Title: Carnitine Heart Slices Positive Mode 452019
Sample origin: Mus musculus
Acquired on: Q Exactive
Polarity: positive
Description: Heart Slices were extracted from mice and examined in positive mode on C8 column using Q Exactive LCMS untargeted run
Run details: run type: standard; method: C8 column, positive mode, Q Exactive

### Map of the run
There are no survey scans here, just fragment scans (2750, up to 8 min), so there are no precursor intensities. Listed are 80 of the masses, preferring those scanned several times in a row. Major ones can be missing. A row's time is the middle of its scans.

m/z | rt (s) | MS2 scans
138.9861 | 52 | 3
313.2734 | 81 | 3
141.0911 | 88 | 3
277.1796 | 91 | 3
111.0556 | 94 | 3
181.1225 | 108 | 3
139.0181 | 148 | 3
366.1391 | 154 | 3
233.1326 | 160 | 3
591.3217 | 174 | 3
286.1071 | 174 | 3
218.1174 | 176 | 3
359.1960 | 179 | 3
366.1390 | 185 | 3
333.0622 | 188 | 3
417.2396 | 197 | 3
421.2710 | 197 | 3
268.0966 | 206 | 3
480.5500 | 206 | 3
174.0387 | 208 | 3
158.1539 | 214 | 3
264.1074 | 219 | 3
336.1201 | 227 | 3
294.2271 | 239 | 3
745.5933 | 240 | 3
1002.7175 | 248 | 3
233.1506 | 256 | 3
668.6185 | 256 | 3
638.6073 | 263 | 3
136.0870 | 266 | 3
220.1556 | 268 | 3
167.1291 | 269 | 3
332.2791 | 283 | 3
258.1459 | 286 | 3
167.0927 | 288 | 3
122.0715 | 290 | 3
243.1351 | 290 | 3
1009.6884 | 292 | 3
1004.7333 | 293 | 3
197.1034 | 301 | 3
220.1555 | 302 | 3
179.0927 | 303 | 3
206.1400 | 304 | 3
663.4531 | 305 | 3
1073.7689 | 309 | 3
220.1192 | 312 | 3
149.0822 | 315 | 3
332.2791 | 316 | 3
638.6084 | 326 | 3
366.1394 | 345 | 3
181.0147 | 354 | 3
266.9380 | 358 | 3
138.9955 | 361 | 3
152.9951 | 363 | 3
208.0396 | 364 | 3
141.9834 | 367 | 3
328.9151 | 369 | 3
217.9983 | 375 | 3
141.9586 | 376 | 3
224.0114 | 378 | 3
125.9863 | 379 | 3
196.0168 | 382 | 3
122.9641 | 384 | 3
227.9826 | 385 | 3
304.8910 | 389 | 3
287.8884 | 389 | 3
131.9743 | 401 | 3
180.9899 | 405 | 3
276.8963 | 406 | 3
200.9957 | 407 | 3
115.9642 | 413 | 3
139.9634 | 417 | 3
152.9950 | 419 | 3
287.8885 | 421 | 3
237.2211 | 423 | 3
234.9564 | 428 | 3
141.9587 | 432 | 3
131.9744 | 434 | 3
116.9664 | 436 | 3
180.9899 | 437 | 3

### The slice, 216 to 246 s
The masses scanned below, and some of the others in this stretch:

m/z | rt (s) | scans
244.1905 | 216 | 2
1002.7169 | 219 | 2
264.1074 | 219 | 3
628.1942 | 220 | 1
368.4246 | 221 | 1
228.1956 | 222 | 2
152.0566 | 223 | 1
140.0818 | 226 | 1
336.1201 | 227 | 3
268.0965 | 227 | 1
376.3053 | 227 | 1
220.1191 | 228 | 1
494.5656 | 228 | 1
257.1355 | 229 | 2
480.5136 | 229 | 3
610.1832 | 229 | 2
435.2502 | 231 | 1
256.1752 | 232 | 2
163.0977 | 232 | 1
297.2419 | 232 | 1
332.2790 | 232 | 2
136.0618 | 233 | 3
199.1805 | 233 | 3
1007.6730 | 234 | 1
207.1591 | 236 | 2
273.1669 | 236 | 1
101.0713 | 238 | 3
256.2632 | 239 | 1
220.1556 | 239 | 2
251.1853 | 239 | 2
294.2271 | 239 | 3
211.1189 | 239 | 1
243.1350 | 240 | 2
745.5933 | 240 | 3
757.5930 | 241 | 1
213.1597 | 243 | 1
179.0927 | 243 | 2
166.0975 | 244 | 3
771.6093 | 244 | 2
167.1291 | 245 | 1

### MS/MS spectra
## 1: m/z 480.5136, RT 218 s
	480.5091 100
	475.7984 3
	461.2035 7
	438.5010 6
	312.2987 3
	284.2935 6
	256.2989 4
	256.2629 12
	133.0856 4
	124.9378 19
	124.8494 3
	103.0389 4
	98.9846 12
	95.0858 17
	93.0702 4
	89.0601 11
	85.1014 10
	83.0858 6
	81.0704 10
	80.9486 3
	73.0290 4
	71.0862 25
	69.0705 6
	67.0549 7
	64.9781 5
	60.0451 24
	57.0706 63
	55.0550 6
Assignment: Fragments with one fitting formula: 133.0856 C6H13O3+, 103.0389 C4H7O3+, 95.0858 C7H11+, 93.0702 C7H9+, 89.0601 C4H9O2+, 85.1014 C6H13+, 83.0858 C6H11+, 81.0704 C6H9+. Often a marker: 89.0601 (polyethylene glycol unit); isomers are possible. No formula scored well. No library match.

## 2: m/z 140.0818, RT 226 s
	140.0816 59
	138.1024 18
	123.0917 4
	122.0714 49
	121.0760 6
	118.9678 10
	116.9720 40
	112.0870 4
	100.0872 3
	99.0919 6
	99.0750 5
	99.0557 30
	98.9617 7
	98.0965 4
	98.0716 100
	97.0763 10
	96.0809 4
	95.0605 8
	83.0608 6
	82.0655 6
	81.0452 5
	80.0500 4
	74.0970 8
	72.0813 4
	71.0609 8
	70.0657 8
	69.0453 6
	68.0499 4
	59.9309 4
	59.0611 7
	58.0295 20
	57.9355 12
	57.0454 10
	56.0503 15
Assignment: Ion formula C6H10N3O+; adduct and structure open. (p = 0.99).
Peak formulas, by exact mass: 140.0816 C6H10N3O+ (precursor) | 122.0714 C6H8N3+ loss of H2O | 112.0870 C5H10N3+ loss of CO | 99.0557 C4H7N2O+ loss of C2H3N | 98.0716 C4H8N3+ loss of C2H2O | 97.0763 C5H9N2+ loss of HNCO | 95.0605 C5H7N2+ loss of CH3NO | 83.0608 C4H7N2+ loss of C2H3NO | 82.0655 C5H8N+ loss of CH2N2O | 81.0452 C4H5N2+ loss of C2H5NO | 72.0813 C4H10N+ loss of C2N2O | 71.0609 C3H7N2+ loss of C3H3NO | 70.0657 C4H8N+ loss of C2H2N2O | 69.0453 C3H5N2+ loss of C3H5NO | 68.0499 C4H6N+ loss of C2H4N2O | 59.0611 C2H7N2+ loss of C4H3NO | 58.0295 C2H4NO+ loss of C4H6N2 | 57.0454 C2H5N2+ loss of C4H5NO | 56.0503 C3H6N+ loss of C3H4N2O

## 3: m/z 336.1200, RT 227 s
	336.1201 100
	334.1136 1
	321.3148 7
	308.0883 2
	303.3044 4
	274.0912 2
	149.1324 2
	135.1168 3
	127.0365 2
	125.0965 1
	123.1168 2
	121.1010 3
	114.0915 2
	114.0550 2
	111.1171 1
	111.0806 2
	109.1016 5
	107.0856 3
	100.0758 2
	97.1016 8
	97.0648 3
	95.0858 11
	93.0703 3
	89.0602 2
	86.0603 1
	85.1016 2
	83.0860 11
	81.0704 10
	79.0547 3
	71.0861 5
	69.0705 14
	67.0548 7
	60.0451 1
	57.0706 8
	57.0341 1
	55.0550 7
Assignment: Tentatively Coumarin 314, CCOC(=O)c1cc2cc3c4c(c2oc1=O)CCCN4CCC3 (C18H19NO4, [M+Na]+). Another ion of the same compound would help confirm this. (p = 0.69).
Peak formulas, by exact mass: 336.1201 C18H19NNaO4+ (precursor) | 135.1168 C10H15+ | 127.0365 C4H8NaO3+ | 125.0965 C8H13O+ | 123.1168 C9H15+ | 121.1010 C9H13+ | 114.0915 C6H12NO+ | 114.0550 C5H8NO2+ | 111.1171 C8H15+ | 111.0806 C7H11O+ | 109.1016 C8H13+ | 107.0856 C8H11+ | 100.0758 C5H10NO+ | 97.1016 C7H13+ | 97.0648 C6H9O+ | 95.0858 C7H11+ | 93.0703 C7H9+ | 86.0603 C4H8NO+ | 85.1016 C6H13+ | 83.0860 C6H11+ | 81.0704 C6H9+ | 79.0547 C6H7+ | 71.0861 C5H11+ | 69.0705 C5H9+ | 67.0548 C5H7+ | 60.0451 C2H6NO+ | 57.0706 C4H9+ | 57.0341 C3H5O+ | 55.0550 C4H7+

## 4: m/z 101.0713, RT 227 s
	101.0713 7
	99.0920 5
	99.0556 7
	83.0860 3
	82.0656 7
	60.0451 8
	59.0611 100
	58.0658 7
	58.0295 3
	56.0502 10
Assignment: C4H9N2O+; most likely C4H8N2O as [M+H]+. No structure assigned. (p = 0.82).
Peak formulas, by exact mass: 101.0713 C4H9N2O+ (precursor) | 60.0451 C2H6NO+ loss of C2H3N | 59.0611 C2H7N2+ loss of C2H2O | 58.0658 C3H8N+ loss of HNCO | 56.0502 C3H6N+ loss of CH3NO

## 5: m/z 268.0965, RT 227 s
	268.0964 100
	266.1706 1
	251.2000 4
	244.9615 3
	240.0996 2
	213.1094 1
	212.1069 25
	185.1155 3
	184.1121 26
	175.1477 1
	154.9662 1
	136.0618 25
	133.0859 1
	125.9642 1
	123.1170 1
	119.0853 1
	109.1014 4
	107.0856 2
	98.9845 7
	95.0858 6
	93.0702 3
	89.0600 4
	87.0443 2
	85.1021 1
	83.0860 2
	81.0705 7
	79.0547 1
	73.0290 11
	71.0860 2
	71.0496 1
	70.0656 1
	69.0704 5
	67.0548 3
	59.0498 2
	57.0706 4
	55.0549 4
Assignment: Best ion formula, uncertain: C16H14NO3+. Possibly formed in the source. (p = 0.73).
Peak formulas, by exact mass: 268.0964 C16H14NO3+ (precursor) | 212.1069 C14H14NO+ loss of C2O2 | 184.1121 C13H14N+ loss of C3O3 | 93.0702 C7H9+ loss of C9H5NO3 | 87.0443 C4H7O2+ loss of C12H7NO | 81.0705 C6H9+ loss of C10H5NO3 | 79.0547 C6H7+ loss of C10H7NO3 | 73.0290 C3H5O2+ loss of C13H9NO | 71.0496 C4H7O+ loss of C12H7NO2 | 70.0656 C4H8N+ loss of C12H6O3 | 67.0548 C5H7+ | 59.0498 C3H7O+ | 55.0549 C4H7+

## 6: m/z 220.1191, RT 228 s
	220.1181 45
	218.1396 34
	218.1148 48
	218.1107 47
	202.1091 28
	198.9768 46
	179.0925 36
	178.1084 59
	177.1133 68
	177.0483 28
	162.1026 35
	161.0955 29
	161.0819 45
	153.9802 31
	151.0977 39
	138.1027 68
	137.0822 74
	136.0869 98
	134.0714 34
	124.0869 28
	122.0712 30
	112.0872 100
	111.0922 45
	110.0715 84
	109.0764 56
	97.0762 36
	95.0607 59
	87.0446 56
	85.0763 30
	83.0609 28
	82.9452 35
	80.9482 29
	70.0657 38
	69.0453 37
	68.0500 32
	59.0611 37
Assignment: Ion formula C10H14N5O+; adduct and structure open. Another ion of the same compound would help confirm this. (p = 0.94).
Peak formulas, by exact mass: 220.1181 C10H14N5O+ (precursor) | 202.1091 C10H12N5+ loss of H2O | 179.0925 C8H11N4O+ loss of C2H3N | 178.1084 C8H12N5+ loss of C2H2O | 162.1026 C9H12N3+ loss of CH2N2O | 161.0955 C9H11N3+• | 161.0819 C8H9N4+ loss of C2H5NO | 151.0977 C7H11N4+ loss of C3H3NO | 138.1027 C7H12N3+ loss of C3H2N2O | 137.0822 C6H9N4+ loss of C4H5NO | 136.0869 C7H10N3+ loss of C3H4N2O | 134.0714 C7H8N3+ loss of C3H6N2O | 124.0869 C6H10N3+ loss of C4H4N2O | 122.0712 C6H8N3+ loss of C4H6N2O | 112.0872 C5H10N3+ loss of C5H4N2O | 111.0922 C6H11N2+ loss of C4H3N3O | 110.0715 C5H8N3+ loss of C5H6N2O | 109.0764 C6H9N2+ loss of C4H5N3O | 97.0762 C5H9N2+ loss of C5H5N3O | 95.0607 C5H7N2+ loss of C5H7N3O | 85.0763 C4H9N2+ loss of C6H5N3O | 83.0609 C4H7N2+ loss of C6H7N3O | 70.0657 C4H8N+ loss of C6H6N4O | 69.0453 C3H5N2+ loss of C7H9N3O | 68.0500 C4H6N+ loss of C6H8N4O | 59.0611 C2H7N2+ loss of C8H7N3O

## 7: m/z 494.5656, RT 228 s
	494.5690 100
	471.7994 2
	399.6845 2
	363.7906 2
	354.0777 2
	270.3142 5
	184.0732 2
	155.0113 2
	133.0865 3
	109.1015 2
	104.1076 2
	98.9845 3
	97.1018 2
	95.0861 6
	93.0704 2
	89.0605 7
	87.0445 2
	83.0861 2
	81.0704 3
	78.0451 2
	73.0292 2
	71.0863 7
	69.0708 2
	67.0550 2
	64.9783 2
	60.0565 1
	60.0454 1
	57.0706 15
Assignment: Ion formula C34H72N+; adduct and structure open.

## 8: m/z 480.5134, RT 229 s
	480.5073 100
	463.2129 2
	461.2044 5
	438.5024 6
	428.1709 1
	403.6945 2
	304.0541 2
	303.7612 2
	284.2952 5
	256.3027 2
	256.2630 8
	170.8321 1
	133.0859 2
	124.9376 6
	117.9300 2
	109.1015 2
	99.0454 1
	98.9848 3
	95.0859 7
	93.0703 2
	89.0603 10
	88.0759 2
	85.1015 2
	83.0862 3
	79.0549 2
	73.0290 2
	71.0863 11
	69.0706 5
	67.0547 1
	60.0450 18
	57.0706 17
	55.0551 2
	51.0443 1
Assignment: Mass differences fit C2H2O to 438.5024. Fragments with one fitting formula: 133.0859 C6H13O3+, 109.1015 C8H13+, 95.0859 C7H11+, 93.0703 C7H9+, 88.0759 C4H10NO+, 85.1015 C6H13+, 67.0547 C5H7+. No formula scored well. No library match.

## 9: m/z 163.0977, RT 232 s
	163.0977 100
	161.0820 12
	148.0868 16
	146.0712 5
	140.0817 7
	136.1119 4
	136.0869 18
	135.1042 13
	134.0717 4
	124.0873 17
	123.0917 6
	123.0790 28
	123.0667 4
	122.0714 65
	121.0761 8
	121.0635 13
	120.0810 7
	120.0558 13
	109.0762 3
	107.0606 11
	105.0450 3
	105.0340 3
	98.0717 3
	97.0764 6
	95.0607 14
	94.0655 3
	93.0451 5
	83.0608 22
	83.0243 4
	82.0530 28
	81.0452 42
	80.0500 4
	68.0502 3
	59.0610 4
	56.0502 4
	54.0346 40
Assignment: Ion formula C8H11N4+; adduct and structure open. (p = 1.00).
Peak formulas, by exact mass: 163.0977 C8H11N4+ (precursor) | 146.0712 C8H8N3+ loss of NH3 | 136.0869 C7H10N3+ loss of HCN | 134.0717 C7H8N3+ loss of CH3N | 124.0873 C6H10N3+ loss of C2HN | 123.0917 C7H11N2+ loss of CN2 | 123.0790 C6H9N3+• | 122.0714 C6H8N3+ loss of C2H3N | 121.0761 C7H9N2+ loss of CH2N2 | 121.0635 C6H7N3+• | 120.0558 C6H6N3+ loss of C2H5N | 109.0762 C6H9N2+ loss of C2H2N2 | 107.0606 C6H7N2+ loss of C2H4N2 | 105.0450 C6H5N2+ loss of C2H6N2 | 98.0717 C4H8N3+ loss of C4H3N | 97.0764 C5H9N2+ loss of C3H2N2 | 95.0607 C5H7N2+ loss of C3H4N2 | 94.0655 C6H8N+ loss of C2H3N3 | 93.0451 C5H5N2+ loss of C3H6N2 | 83.0608 C4H7N2+ loss of C4H4N2 | 81.0452 C4H5N2+ loss of C4H6N2 | 80.0500 C5H6N+ loss of C3H5N3 | 68.0502 C4H6N+ loss of C4H5N3 | 59.0610 C2H7N2+ loss of C6H4N2 | 56.0502 C3H6N+ loss of C5H5N3 | 54.0346 C3H4N+ loss of C5H7N3

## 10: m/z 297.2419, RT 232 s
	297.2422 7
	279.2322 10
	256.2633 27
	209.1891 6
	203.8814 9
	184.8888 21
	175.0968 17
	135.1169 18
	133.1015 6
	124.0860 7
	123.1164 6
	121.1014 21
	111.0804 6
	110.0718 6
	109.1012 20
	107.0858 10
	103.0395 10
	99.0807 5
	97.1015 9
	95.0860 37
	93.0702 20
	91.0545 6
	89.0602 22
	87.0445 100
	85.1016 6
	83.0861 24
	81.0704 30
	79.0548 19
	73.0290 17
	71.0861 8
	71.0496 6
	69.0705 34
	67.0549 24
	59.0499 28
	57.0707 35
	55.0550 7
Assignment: Ion formula C18H33O3+; adduct and structure open. (p = 1.00).
Peak formulas, by exact mass: 297.2422 C18H33O3+ (precursor) | 279.2322 C18H31O2+ loss of H2O | 135.1169 C10H15+ loss of C8H18O3 | 133.1015 C10H13+ | 123.1164 C9H15+ loss of C9H18O3 | 121.1014 C9H13+ loss of C9H20O3 | 111.0804 C7H11O+ loss of C11H22O2 | 109.1012 C8H13+ loss of C10H20O3 | 107.0858 C8H11+ loss of C10H22O3 | 103.0395 C4H7O3+ loss of C14H26 | 99.0807 C6H11O+ loss of C12H22O2 | 97.1015 C7H13+ | 95.0860 C7H11+ | 93.0702 C7H9+ | 91.0545 C7H7+ | 87.0445 C4H7O2+ | 85.1016 C6H13+ | 83.0861 C6H11+ | 81.0704 C6H9+ | 79.0548 C6H7+ | 73.0290 C3H5O2+ | 71.0861 C5H11+ | 71.0496 C4H7O+ | 69.0705 C5H9+ | 67.0549 C5H7+ | 59.0499 C3H7O+ | 57.0707 C4H9+ | 55.0550 C4H7+

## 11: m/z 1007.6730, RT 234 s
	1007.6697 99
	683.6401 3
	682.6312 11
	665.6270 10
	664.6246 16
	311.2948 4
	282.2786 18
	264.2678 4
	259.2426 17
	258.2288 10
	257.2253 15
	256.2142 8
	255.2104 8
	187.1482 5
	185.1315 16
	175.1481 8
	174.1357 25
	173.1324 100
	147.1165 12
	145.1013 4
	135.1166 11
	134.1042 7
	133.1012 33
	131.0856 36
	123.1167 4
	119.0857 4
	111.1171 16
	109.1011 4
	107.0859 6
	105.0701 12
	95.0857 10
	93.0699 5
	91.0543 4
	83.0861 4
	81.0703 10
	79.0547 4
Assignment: Fragments with one fitting formula: 173.1324 C13H17+, 147.1165 C11H15+, 135.1166 C10H15+, 133.1012 C10H13+, 131.0856 C10H11+, 111.1171 C8H15+, 107.0859 C8H11+, 105.0701 C8H9+, 95.0857 C7H11+, 81.0703 C6H9+. No formula scored well. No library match.

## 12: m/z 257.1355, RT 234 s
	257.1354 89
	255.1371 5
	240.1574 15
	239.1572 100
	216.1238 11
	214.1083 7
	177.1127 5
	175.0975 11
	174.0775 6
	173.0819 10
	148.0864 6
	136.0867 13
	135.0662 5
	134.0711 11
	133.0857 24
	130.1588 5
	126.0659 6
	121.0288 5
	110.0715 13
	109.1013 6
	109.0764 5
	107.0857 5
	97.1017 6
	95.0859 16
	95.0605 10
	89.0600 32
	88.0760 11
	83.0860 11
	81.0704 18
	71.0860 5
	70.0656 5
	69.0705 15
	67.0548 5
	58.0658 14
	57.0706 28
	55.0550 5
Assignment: Ion formula C11H22NaO5+; adduct and structure open. Another ion of the same compound would help confirm this. (p = 0.96).
Peak formulas, by exact mass: 257.1354 C11H22NaO5+ (precursor) | 177.1127 C8H17O4+ loss of C3H5NaO | 175.0975 C8H15O4+ loss of C3H7NaO | 173.0819 C8H13O4+ | 135.0662 C5H11O4+ loss of C6H11NaO | 133.0857 C6H13O3+ loss of C5H9NaO2 | 109.1013 C8H13+ | 107.0857 C8H11+ | 97.1017 C7H13+ loss of C4H9NaO5 | 95.0859 C7H11+ | 89.0600 C4H9O2+ loss of C7H13NaO3 | 83.0860 C6H11+ loss of C5H11NaO5 | 81.0704 C6H9+ | 71.0860 C5H11+ loss of C6H11NaO5 | 69.0705 C5H9+ loss of C6H13NaO5 | 67.0548 C5H7+ | 57.0706 C4H9+ | 55.0550 C4H7+

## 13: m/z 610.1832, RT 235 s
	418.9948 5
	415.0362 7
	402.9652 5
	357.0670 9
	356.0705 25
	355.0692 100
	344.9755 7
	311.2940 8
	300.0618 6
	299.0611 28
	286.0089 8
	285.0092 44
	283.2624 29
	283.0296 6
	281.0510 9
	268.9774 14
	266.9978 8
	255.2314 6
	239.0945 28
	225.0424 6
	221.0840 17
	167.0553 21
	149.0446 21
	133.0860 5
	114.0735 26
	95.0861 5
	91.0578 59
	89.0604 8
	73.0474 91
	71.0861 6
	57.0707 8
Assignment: Likely siloxane background ion. (p = 0.95)

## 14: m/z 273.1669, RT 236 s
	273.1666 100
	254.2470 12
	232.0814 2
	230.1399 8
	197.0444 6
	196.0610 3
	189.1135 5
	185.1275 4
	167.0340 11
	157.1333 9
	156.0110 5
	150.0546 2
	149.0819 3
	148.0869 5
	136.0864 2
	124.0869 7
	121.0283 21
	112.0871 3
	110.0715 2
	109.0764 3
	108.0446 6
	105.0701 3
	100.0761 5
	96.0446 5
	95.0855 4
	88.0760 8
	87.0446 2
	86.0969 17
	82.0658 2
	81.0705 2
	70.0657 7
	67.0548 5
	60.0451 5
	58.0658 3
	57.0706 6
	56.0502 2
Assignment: Fragments with one fitting formula: 157.1333 C8H17N2O+, 149.0819 C7H9N4+, 148.0869 C8H10N3+, 124.0869 C6H10N3+, 112.0871 C5H10N3+, 110.0715 C5H8N3+, 108.0446 C6H6NO+, 105.0701 C8H9+, 96.0446 C5H6NO+, 95.0855 C7H11+. No formula scored well. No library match.

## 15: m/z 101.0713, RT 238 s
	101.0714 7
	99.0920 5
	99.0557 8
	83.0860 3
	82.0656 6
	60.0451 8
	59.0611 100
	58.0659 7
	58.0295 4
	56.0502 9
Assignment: C4H9N2O+; most likely C4H8N2O as [M+H]+. No structure assigned. (p = 0.82).
Peak formulas, by exact mass: 101.0714 C4H9N2O+ (precursor) | 60.0451 C2H6NO+ loss of C2H3N | 59.0611 C2H7N2+ loss of C2H2O | 58.0659 C3H8N+ loss of HNCO | 58.0295 C2H4NO+ loss of C2H5N | 56.0502 C3H6N+ loss of CH3NO

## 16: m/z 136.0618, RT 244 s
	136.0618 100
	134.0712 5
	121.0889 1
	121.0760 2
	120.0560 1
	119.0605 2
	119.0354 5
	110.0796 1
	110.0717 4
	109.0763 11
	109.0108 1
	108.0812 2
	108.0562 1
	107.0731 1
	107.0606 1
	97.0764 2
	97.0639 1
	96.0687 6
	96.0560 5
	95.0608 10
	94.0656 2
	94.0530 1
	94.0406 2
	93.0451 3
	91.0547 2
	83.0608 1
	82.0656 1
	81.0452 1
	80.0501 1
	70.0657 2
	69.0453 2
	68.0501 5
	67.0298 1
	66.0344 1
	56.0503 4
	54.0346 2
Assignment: Best ion formula, uncertain: C5H6N5+.

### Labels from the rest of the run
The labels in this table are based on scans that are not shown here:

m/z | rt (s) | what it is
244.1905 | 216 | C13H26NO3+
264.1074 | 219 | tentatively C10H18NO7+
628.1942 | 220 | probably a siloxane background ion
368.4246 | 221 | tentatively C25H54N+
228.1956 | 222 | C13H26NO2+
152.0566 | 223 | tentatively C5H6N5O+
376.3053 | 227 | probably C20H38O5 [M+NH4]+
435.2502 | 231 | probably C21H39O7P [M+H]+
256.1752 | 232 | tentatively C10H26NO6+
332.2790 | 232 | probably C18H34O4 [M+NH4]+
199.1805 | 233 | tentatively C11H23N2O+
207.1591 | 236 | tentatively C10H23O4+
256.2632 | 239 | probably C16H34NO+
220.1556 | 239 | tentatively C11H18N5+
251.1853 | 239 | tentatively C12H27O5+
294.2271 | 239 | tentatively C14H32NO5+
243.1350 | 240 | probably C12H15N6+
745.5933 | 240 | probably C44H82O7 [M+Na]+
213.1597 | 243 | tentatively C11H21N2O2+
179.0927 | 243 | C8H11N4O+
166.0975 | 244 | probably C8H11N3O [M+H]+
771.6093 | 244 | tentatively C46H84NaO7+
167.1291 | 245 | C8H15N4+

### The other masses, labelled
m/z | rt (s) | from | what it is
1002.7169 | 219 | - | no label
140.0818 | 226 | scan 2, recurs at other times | C6H10N3O+ (perhaps background, or a peak's tail)
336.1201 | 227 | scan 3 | tentatively Coumarin 314, C18H19NO4 [M+Na]+, usually a lab contaminant
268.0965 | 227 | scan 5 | tentatively C16H14NO3+
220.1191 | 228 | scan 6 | probably C10H14N5O+
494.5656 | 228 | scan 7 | probably C34H72N+
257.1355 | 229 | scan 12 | probably C11H22NaO5+
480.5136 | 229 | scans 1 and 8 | no label
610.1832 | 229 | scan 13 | probably a siloxane background ion
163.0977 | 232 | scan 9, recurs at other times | C8H11N4+ (perhaps background, or a peak's tail)
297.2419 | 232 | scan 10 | C18H33O3+
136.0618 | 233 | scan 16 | tentatively C5H6N5+
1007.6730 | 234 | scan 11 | no label
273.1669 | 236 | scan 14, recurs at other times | no label (perhaps background, or a peak's tail)
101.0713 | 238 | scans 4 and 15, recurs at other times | probably C4H8N2O [M+H]+ (perhaps background, or a peak's tail)
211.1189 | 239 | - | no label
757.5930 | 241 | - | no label